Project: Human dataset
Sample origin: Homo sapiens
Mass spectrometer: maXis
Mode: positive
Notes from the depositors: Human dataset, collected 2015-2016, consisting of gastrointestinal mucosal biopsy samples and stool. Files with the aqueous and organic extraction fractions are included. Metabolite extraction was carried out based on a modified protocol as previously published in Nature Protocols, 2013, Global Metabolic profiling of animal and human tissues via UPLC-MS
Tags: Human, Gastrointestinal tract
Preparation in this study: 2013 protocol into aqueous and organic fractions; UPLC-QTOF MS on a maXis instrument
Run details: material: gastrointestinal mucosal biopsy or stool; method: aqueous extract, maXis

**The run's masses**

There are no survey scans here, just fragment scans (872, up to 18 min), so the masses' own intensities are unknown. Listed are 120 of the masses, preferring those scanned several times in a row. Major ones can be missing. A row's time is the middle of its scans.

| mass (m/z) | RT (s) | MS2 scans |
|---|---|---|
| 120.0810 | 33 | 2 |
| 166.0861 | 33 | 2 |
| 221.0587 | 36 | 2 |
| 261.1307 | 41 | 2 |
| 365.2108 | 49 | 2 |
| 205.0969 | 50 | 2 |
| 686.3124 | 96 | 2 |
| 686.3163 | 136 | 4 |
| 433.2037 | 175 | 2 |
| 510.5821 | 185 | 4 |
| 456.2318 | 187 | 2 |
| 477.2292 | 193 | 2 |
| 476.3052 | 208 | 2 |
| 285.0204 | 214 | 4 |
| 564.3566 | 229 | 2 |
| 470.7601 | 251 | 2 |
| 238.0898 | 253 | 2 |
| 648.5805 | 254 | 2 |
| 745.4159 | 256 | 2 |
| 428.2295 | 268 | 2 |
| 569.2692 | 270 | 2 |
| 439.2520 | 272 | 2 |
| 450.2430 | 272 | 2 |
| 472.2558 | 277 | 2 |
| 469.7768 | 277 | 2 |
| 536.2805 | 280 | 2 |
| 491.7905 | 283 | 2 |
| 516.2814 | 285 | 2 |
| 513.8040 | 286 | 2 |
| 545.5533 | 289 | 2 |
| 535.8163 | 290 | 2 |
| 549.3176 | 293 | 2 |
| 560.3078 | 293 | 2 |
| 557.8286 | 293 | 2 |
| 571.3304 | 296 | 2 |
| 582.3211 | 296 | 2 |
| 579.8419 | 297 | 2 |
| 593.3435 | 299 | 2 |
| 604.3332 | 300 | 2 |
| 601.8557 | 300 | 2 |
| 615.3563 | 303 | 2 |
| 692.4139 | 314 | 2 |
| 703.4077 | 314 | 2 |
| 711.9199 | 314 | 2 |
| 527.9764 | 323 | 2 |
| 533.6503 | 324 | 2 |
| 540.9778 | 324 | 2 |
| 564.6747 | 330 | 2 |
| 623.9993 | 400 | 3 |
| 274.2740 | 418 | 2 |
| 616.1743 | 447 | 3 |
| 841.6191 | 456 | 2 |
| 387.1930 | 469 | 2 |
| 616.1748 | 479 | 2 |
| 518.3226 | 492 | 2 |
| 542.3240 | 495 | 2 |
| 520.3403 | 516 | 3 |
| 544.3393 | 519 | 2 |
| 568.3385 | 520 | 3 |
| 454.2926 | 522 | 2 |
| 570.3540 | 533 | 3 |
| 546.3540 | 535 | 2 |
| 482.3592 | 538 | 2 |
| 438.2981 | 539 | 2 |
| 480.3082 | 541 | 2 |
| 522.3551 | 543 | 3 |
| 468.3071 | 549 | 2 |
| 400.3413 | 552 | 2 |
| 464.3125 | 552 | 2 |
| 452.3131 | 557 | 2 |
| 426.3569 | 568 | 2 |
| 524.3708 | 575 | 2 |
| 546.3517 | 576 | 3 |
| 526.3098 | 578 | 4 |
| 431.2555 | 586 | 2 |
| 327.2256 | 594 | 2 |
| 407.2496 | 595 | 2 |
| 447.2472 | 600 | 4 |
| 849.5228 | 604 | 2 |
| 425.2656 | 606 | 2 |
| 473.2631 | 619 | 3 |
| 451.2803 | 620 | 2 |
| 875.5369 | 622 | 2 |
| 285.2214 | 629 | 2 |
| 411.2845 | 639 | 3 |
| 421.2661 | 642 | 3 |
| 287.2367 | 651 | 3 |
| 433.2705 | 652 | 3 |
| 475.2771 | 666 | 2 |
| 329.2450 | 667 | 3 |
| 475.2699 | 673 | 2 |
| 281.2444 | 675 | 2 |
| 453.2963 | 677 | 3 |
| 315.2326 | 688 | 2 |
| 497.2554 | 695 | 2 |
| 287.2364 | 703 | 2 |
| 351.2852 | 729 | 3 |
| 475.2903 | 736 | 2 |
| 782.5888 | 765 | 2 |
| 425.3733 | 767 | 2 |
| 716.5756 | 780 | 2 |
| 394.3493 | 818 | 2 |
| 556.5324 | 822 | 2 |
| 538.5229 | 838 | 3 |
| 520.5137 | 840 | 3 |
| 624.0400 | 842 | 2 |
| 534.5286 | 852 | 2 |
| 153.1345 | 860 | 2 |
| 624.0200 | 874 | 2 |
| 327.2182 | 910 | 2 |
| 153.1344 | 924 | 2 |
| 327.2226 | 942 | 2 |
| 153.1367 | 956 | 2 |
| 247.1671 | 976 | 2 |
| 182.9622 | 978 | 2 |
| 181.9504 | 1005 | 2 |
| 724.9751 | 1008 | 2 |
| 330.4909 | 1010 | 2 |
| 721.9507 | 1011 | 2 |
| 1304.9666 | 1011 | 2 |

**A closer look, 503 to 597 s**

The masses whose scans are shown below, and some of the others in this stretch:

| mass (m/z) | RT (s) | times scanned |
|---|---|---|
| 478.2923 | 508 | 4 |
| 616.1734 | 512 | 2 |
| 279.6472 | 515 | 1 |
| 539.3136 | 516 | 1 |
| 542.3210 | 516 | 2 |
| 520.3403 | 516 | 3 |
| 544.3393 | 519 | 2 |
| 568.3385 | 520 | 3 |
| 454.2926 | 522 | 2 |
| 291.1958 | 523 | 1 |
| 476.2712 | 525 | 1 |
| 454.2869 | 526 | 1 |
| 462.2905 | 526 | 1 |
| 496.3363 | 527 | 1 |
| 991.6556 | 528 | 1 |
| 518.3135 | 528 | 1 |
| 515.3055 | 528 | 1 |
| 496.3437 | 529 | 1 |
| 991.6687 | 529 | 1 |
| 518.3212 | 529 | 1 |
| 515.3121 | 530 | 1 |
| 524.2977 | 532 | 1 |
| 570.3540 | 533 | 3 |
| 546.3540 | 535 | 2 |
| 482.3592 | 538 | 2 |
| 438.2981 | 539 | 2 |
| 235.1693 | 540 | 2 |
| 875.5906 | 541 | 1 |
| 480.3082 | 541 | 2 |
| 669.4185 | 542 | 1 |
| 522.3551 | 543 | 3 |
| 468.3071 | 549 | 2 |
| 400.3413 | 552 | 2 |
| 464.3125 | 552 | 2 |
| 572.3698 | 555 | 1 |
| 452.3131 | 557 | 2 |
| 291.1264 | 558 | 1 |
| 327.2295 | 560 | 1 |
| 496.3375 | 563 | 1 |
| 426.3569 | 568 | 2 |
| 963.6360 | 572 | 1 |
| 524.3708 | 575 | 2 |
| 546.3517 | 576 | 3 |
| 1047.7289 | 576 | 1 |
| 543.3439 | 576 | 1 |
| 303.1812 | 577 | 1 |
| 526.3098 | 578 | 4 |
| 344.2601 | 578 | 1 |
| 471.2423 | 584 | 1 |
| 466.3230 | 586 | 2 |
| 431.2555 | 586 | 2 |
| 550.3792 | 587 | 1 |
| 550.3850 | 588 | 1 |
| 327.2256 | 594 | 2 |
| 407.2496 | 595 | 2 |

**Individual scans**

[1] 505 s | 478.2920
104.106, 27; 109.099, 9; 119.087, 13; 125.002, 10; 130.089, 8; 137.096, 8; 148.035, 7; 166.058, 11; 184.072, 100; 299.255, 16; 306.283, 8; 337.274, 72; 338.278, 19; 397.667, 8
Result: Ion formula C23H45NO7P+; adduct and structure open. Class: Glycerophospholipids.
Peak assignments:
  104.106 C5H14NO+
  137.096 C9H13O+
  184.072 C5H15NO4P+
  299.255 C18H35O3+
  337.274 C21H37O3+

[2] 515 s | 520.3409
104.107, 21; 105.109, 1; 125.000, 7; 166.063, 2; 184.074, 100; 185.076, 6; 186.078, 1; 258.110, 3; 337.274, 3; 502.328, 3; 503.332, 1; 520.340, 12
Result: [M+H]+ of LPC 18:2, C26H50NO7P (rule-based lipid annotation).
Peak assignments:
  104.107 C5H14NO+
  125.000 C2H6O4P+
  520.340 precursor

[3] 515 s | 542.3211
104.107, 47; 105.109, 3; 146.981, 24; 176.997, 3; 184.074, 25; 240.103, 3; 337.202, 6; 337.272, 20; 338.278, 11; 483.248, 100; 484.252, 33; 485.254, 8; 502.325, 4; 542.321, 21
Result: Appears at about the same time as scan 2, and the two masses fit one molecule, C26H50NO7P, as [M+H]+ there and [M+Na]+ here. That would make the ion C26H50NNaO7P+.
Peak assignments:
  104.107 C5H14NO+
  146.981 C2H5NaO4P+
  483.248 C23H41NaO7P+ (loss of C3H9N)
  542.321 precursor

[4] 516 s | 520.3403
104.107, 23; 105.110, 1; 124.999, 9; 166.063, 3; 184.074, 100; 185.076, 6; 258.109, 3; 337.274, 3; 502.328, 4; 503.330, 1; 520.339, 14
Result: Lipid: LPC 18:2 (C26H50NO7P, [M+H]+).
Peak assignments:
  104.107 C5H14NO+
  124.999 C2H6O4P+
  502.328 C26H49NO6P+ (loss of H2O)
  520.339 precursor

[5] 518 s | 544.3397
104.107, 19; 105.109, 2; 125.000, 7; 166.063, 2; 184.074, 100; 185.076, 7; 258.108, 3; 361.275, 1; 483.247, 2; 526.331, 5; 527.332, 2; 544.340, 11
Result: [M+H]+ of LPC 20:4, C28H50NO7P (rule-based lipid annotation).
Peak assignments:
  104.107 C5H14NO+
  125.000 C2H6O4P+
  184.074 C5H15NO4P+
  526.331 C28H49NO6P+ (loss of H2O)
  544.340 precursor

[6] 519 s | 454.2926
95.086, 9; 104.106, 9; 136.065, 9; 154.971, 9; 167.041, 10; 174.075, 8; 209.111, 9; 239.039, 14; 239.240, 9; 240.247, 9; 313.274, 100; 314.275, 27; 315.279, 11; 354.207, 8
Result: LPE 16:0, C21H44NO7P, [M+H]+; lysophosphatidylethanolamine by its class-specific fragments.
Peak assignments:
  95.086 C7H11+
  174.075 C7H12NO4+
  313.274 C19H37O3+

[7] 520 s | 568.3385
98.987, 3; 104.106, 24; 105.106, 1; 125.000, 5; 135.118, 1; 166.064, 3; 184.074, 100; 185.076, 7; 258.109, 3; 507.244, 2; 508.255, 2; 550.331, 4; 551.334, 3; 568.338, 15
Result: Fragments are those of a lysophosphatidylcholine. Mass fits LPC 22:6, C30H50NO7P, as [M+H]+.
Peak assignments:
  104.106 C5H14NO+
  125.000 C2H6O4P+
  184.074 C5H15NO4P+
  550.331 C30H49NO6P+ (loss of H2O)
  568.338 precursor

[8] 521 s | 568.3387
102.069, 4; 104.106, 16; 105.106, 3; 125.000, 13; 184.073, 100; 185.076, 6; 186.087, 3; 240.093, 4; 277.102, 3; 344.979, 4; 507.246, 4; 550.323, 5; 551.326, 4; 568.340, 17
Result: Fragments are those of a lysophosphatidylcholine. Mass fits LPC 22:6, C30H50NO7P, as [M+H]+.
Peak assignments:
  104.106 C5H14NO+
  125.000 C2H6O4P+
  184.073 C5H15NO4P+
  568.340 precursor

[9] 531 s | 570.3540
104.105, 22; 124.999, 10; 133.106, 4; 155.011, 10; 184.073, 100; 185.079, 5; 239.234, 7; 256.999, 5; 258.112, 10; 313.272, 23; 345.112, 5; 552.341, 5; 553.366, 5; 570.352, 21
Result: lysophosphatidylcholine; LPC 22:5; C30H52NO7P; [M+H]+.
Peak assignments:
  124.999 C2H6O4P+
  155.011 C3H8O5P+
  184.073 C5H15NO4P+
  258.112 C15H16NO3+
  313.272 C19H37O3+
  552.341 C30H51NO6P+ (loss of H2O)
  570.352 precursor

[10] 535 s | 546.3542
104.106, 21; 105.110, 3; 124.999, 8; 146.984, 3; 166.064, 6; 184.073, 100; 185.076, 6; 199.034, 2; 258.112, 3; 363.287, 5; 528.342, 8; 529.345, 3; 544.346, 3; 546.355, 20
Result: Tentatively the lipid LPC 20:3 (C28H52NO7P, [M+H]+).
Peak assignments:
  104.106 C5H14NO+
  124.999 C2H6O4P+
  166.064 C12H8N+
  184.073 C5H15NO4P+
  363.287 C23H39O3+
  528.342 C28H51NO6P+ (loss of H2O)
  546.355 precursor

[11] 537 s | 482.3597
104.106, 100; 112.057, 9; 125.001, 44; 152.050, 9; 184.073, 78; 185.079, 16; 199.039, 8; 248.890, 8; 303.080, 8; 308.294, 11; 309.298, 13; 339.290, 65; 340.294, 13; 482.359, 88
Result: Likely the lipid LPC O-16:0 (C24H52NO6P, [M+H]+). A better scan would help confirm this.
Peak assignments:
  104.106 C5H14NO+
  184.073 C5H15NO4P+
  339.290 C21H39O3+
  482.359 precursor

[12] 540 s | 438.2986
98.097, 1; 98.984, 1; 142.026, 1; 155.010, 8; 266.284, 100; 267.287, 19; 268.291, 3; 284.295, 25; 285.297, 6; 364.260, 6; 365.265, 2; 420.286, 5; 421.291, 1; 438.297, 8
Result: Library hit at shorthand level: LPE O-16:1 | C21H44NO6P | [M+H]+. (ether lysophosphatidylethanolamine).
Peak assignments:
  98.097 C6H12N+
  98.984 H4O4P+
  142.026 C2H9NO4P+
  155.010 C3H8O5P+
  266.284 C18H36N+
  284.295 C18H38NO+
  364.260 C18H39NO4P+ (loss of C3H6O2)
  420.286 C21H43NO5P+ (loss of H2O)
  438.297 precursor

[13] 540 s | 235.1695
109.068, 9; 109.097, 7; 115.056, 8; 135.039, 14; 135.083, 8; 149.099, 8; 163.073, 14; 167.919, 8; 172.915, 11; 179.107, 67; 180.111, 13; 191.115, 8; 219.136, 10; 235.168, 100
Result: Ion formula probably C15H23O2+.

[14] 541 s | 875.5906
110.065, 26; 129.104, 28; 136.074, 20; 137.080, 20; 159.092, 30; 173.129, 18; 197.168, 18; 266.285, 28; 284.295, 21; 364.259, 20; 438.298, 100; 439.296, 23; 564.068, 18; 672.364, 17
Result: Appears at about the same time as scan 12, and together they fit one molecule, C21H44NO6P, as [M+H]+ there and [2M+H]+ here. The ion is then C42H89N2O12P2+.
Peak assignments:
  137.080 C5H13O4+
  173.129 C8H17N2O2+
  266.285 C18H36N+
  284.295 C18H38NO+
  364.259 C18H39NO4P+

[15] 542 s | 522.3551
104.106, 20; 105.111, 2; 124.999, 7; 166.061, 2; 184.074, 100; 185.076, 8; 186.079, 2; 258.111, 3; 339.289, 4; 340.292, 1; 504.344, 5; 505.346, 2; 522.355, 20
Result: LPC 18:1, C26H52NO7P, [M+H]+; lysophosphatidylcholine by its class-specific fragments. Double-bond position and branching are not determined.
Peak assignments:
  104.106 C5H14NO+
  124.999 C2H6O4P+
  184.074 C5H15NO4P+
  339.289 C21H39O3+
  504.344 C26H51NO6P+ (loss of H2O)
  522.355 precursor

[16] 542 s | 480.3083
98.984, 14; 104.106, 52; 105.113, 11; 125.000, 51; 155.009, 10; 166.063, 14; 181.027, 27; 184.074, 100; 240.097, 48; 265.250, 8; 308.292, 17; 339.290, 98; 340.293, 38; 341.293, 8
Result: Ion formula C23H47NO7P+; adduct and structure open. Class: Glycerophospholipids.
Peak assignments:
  98.984 H4O4P+
  104.106 C5H14NO+
  125.000 C2H6O4P+
  166.063 C5H13NO3P+
  265.250 C18H33O+
  339.290 C21H39O3+

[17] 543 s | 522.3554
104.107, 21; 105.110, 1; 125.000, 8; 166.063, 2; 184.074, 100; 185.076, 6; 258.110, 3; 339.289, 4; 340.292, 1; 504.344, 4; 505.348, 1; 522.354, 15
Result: Fragments are those of a lysophosphatidylcholine. Mass fits LPC 18:1, C26H52NO7P, as [M+H]+.
Peak assignments:
  104.107 C5H14NO+
  125.000 C2H6O4P+
  522.354 precursor

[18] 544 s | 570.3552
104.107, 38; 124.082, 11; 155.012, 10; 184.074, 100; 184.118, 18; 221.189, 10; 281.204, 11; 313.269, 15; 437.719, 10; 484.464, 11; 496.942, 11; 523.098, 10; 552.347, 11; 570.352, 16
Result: Level 3: LPC 22:5 | C30H52NO7P | [M+H]+.
Peak assignments:
  104.107 C5H14NO+
  221.189 C15H25O+
  552.347 C30H51NO6P+ (loss of H2O)
  570.352 precursor

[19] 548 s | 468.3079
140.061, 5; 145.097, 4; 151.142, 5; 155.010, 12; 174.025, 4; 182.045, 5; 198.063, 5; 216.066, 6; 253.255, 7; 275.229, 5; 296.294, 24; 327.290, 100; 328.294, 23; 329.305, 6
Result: Fragments are those of a lysophosphatidylethanolamine. Mass fits LPE 17:0, C22H46NO7P, as [M+H]+. Branching and the place of the chain on the backbone are not determined.
Peak assignments:
  155.010 C3H8O5P+
  182.045 C8H8NO4+
  296.294 C19H38NO+
  327.290 C20H39O3+
  329.305 C20H41O3+

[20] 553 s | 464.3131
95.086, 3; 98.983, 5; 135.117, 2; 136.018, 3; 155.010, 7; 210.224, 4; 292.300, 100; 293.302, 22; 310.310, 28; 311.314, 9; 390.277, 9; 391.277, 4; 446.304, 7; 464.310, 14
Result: Level 3: C23H46NO6P | [M+H]+ | LPE O-18:2 or isomer. Belongs to ether lysophosphatidylethanolamine.
Peak assignments:
  155.010 C3H8O5P+
  292.300 C20H38N+
  310.310 C20H40NO+
  390.277 C20H41NO4P+ (loss of C3H6O2)
  446.304 C23H45NO5P+ (loss of H2O)
  464.310 precursor

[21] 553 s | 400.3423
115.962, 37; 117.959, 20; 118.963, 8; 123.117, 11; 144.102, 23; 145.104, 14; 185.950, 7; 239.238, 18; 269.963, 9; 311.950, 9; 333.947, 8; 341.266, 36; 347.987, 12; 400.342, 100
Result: Ion formula C23H46NO4+; adduct and structure open.

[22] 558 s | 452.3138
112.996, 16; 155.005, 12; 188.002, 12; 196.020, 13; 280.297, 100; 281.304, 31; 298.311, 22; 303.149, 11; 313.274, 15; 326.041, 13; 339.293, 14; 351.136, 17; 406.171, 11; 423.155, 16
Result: Ion formula C22H47NO6P+; adduct and structure open. A better scan would help confirm this.

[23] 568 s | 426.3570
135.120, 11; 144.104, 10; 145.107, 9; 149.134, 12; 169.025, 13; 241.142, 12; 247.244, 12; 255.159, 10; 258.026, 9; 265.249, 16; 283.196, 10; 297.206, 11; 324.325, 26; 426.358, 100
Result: Ion formula probably C25H48NO4+.

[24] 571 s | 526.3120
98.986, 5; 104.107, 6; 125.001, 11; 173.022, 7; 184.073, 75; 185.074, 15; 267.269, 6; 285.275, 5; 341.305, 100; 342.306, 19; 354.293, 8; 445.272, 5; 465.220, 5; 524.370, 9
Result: [M+H]+ of LPS 18:0, C24H48NO9P.
Peak assignments:
  104.107 C5H14NO+
  184.073 C5H15NO4P+
  267.269 C18H35O+
  341.305 C21H41O3+
  445.272 C23H42O6P+

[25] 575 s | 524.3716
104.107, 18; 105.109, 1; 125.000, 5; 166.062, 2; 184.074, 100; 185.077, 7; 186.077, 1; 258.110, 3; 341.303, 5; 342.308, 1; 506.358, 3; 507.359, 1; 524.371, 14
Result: Fragments are those of a lysophosphatidylcholine. Mass fits LPC 18:0, C26H54NO7P, as [M+H]+.
Peak assignments:
  104.107 C5H14NO+
  125.000 C2H6O4P+
  341.303 C21H41O3+
  524.371 precursor

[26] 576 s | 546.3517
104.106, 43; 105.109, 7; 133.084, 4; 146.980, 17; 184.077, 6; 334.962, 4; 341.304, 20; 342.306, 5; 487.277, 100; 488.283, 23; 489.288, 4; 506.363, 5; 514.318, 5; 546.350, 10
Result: Elutes with scan 25, and the two masses fit one molecule, C26H54NO7P, as [M+H]+ there and [M+Na]+ here. [M+Na]+ of C26H54NO7P. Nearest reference: LPC 18:0; the fit is partial. Belongs to lysophosphatidylcholine.
Peak assignments:
  104.106 C5H14NO+
  184.077 C12H10NO+
  341.304 C21H41O3+
  487.277 C23H45NaO7P+ (loss of C3H9N)
  546.350 precursor

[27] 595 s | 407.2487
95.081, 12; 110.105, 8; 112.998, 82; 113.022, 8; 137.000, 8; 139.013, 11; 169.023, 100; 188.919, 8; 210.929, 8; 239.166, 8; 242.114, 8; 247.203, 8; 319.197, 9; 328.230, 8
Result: Low-mass fragments fit 169.023 C6H5N2O4+, 139.013 C5H3N2O3+.

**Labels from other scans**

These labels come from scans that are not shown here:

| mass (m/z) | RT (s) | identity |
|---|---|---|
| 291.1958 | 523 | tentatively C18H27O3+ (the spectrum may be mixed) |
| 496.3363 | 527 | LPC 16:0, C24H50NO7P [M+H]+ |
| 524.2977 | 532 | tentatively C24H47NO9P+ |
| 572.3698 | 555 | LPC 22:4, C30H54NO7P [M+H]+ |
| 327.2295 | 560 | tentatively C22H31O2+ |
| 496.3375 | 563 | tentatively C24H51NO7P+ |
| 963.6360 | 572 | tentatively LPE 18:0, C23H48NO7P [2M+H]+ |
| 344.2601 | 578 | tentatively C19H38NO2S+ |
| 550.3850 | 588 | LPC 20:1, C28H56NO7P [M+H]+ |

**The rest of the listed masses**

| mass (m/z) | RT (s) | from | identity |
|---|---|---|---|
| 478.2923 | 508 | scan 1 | C23H45NO7P+ |
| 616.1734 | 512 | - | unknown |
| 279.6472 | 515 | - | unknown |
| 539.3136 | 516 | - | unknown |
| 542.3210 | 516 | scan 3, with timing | probably [M+Na]+ of the molecule that gives 520.3403 (LPC 18:2) |
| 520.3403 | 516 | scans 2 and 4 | LPC 18:2, C26H50NO7P [M+H]+ |
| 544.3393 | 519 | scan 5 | LPC 20:4, C28H50NO7P [M+H]+ |
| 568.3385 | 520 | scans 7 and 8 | LPC 22:6, C30H50NO7P [M+H]+ |
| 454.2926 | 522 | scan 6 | LPE 16:0, C21H44NO7P [M+H]+ |
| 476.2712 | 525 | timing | probably [M+Na]+ of the molecule that gives 454.2926 (LPE 16:0) |
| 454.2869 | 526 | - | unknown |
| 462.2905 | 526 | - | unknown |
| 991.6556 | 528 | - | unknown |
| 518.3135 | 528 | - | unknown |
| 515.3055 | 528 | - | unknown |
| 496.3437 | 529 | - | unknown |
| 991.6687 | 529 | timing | probably [2M+H]+ of the molecule that gives 496.3363 (LPC 16:0) |
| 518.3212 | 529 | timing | probably [M+Na]+ of the molecule that gives 496.3363 (LPC 16:0) |
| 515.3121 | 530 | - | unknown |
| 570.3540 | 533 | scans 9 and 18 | LPC 22:5, C30H52NO7P [M+H]+ |
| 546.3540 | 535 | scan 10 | tentatively LPC 20:3, C28H52NO7P [M+H]+ |
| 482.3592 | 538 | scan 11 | likely LPC O-16:0, C24H52NO6P [M+H]+ |
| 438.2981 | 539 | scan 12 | putatively LPE O-16:1, C21H44NO6P [M+H]+ |
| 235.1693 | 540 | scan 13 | tentatively C15H23O2+ |
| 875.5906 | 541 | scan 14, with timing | probably [2M+H]+ of the molecule that gives 438.2981 (putatively LPE O-16:1) |
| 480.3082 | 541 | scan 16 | C23H47NO7P+ |
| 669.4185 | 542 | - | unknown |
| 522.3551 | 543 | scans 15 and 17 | LPC 18:1, C26H52NO7P [M+H]+ |
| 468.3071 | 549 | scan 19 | LPE 17:0, C22H46NO7P [M+H]+ |
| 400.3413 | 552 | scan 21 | probably C23H46NO4+ |
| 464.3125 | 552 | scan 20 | tentatively LPE O-18:2 or an isomer, C23H46NO6P [M+H]+ |
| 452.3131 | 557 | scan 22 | probably C22H47NO6P+ |
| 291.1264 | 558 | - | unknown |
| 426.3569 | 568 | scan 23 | tentatively C25H48NO4+ |
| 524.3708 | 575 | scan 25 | LPC 18:0, C26H54NO7P [M+H]+ |
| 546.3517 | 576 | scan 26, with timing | probably [M+Na]+ of the molecule that gives 524.3708 (LPC 18:0) |
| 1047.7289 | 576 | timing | probably [2M+H]+ of the molecule that gives 524.3708 (LPC 18:0) |
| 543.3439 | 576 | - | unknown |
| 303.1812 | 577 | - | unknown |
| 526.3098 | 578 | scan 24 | LPS 18:0, C24H48NO9P [M+H]+ |
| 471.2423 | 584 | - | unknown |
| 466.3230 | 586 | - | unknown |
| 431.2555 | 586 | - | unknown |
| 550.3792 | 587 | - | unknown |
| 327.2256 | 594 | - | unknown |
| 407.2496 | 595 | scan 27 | unknown |

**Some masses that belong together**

- At 516 s, 2 masses probably come from one molecule, LPC 18:2 (C26H50NO7P): 520.3403 [M+H]+ and 542.3210 [M+Na]+.
- At 522 s, 2 masses probably come from one molecule, LPE 16:0 (C21H44NO7P): 454.2926 [M+H]+ and 476.2712 [M+Na]+.
- At 527 s, 3 masses probably come from one molecule, LPC 16:0 (C24H50NO7P): 496.3363 [M+H]+, 518.3212 [M+Na]+ and 991.6687 [2M+H]+.
- At 539 s, 2 masses probably come from one molecule, putatively LPE O-16:1 (C21H44NO6P): 438.2981 [M+H]+ and 875.5906 [2M+H]+.
- At 575 s, 3 masses probably come from one molecule, LPC 18:0 (C26H54NO7P): 524.3708 [M+H]+, 546.3517 [M+Na]+ and 1047.7289 [2M+H]+.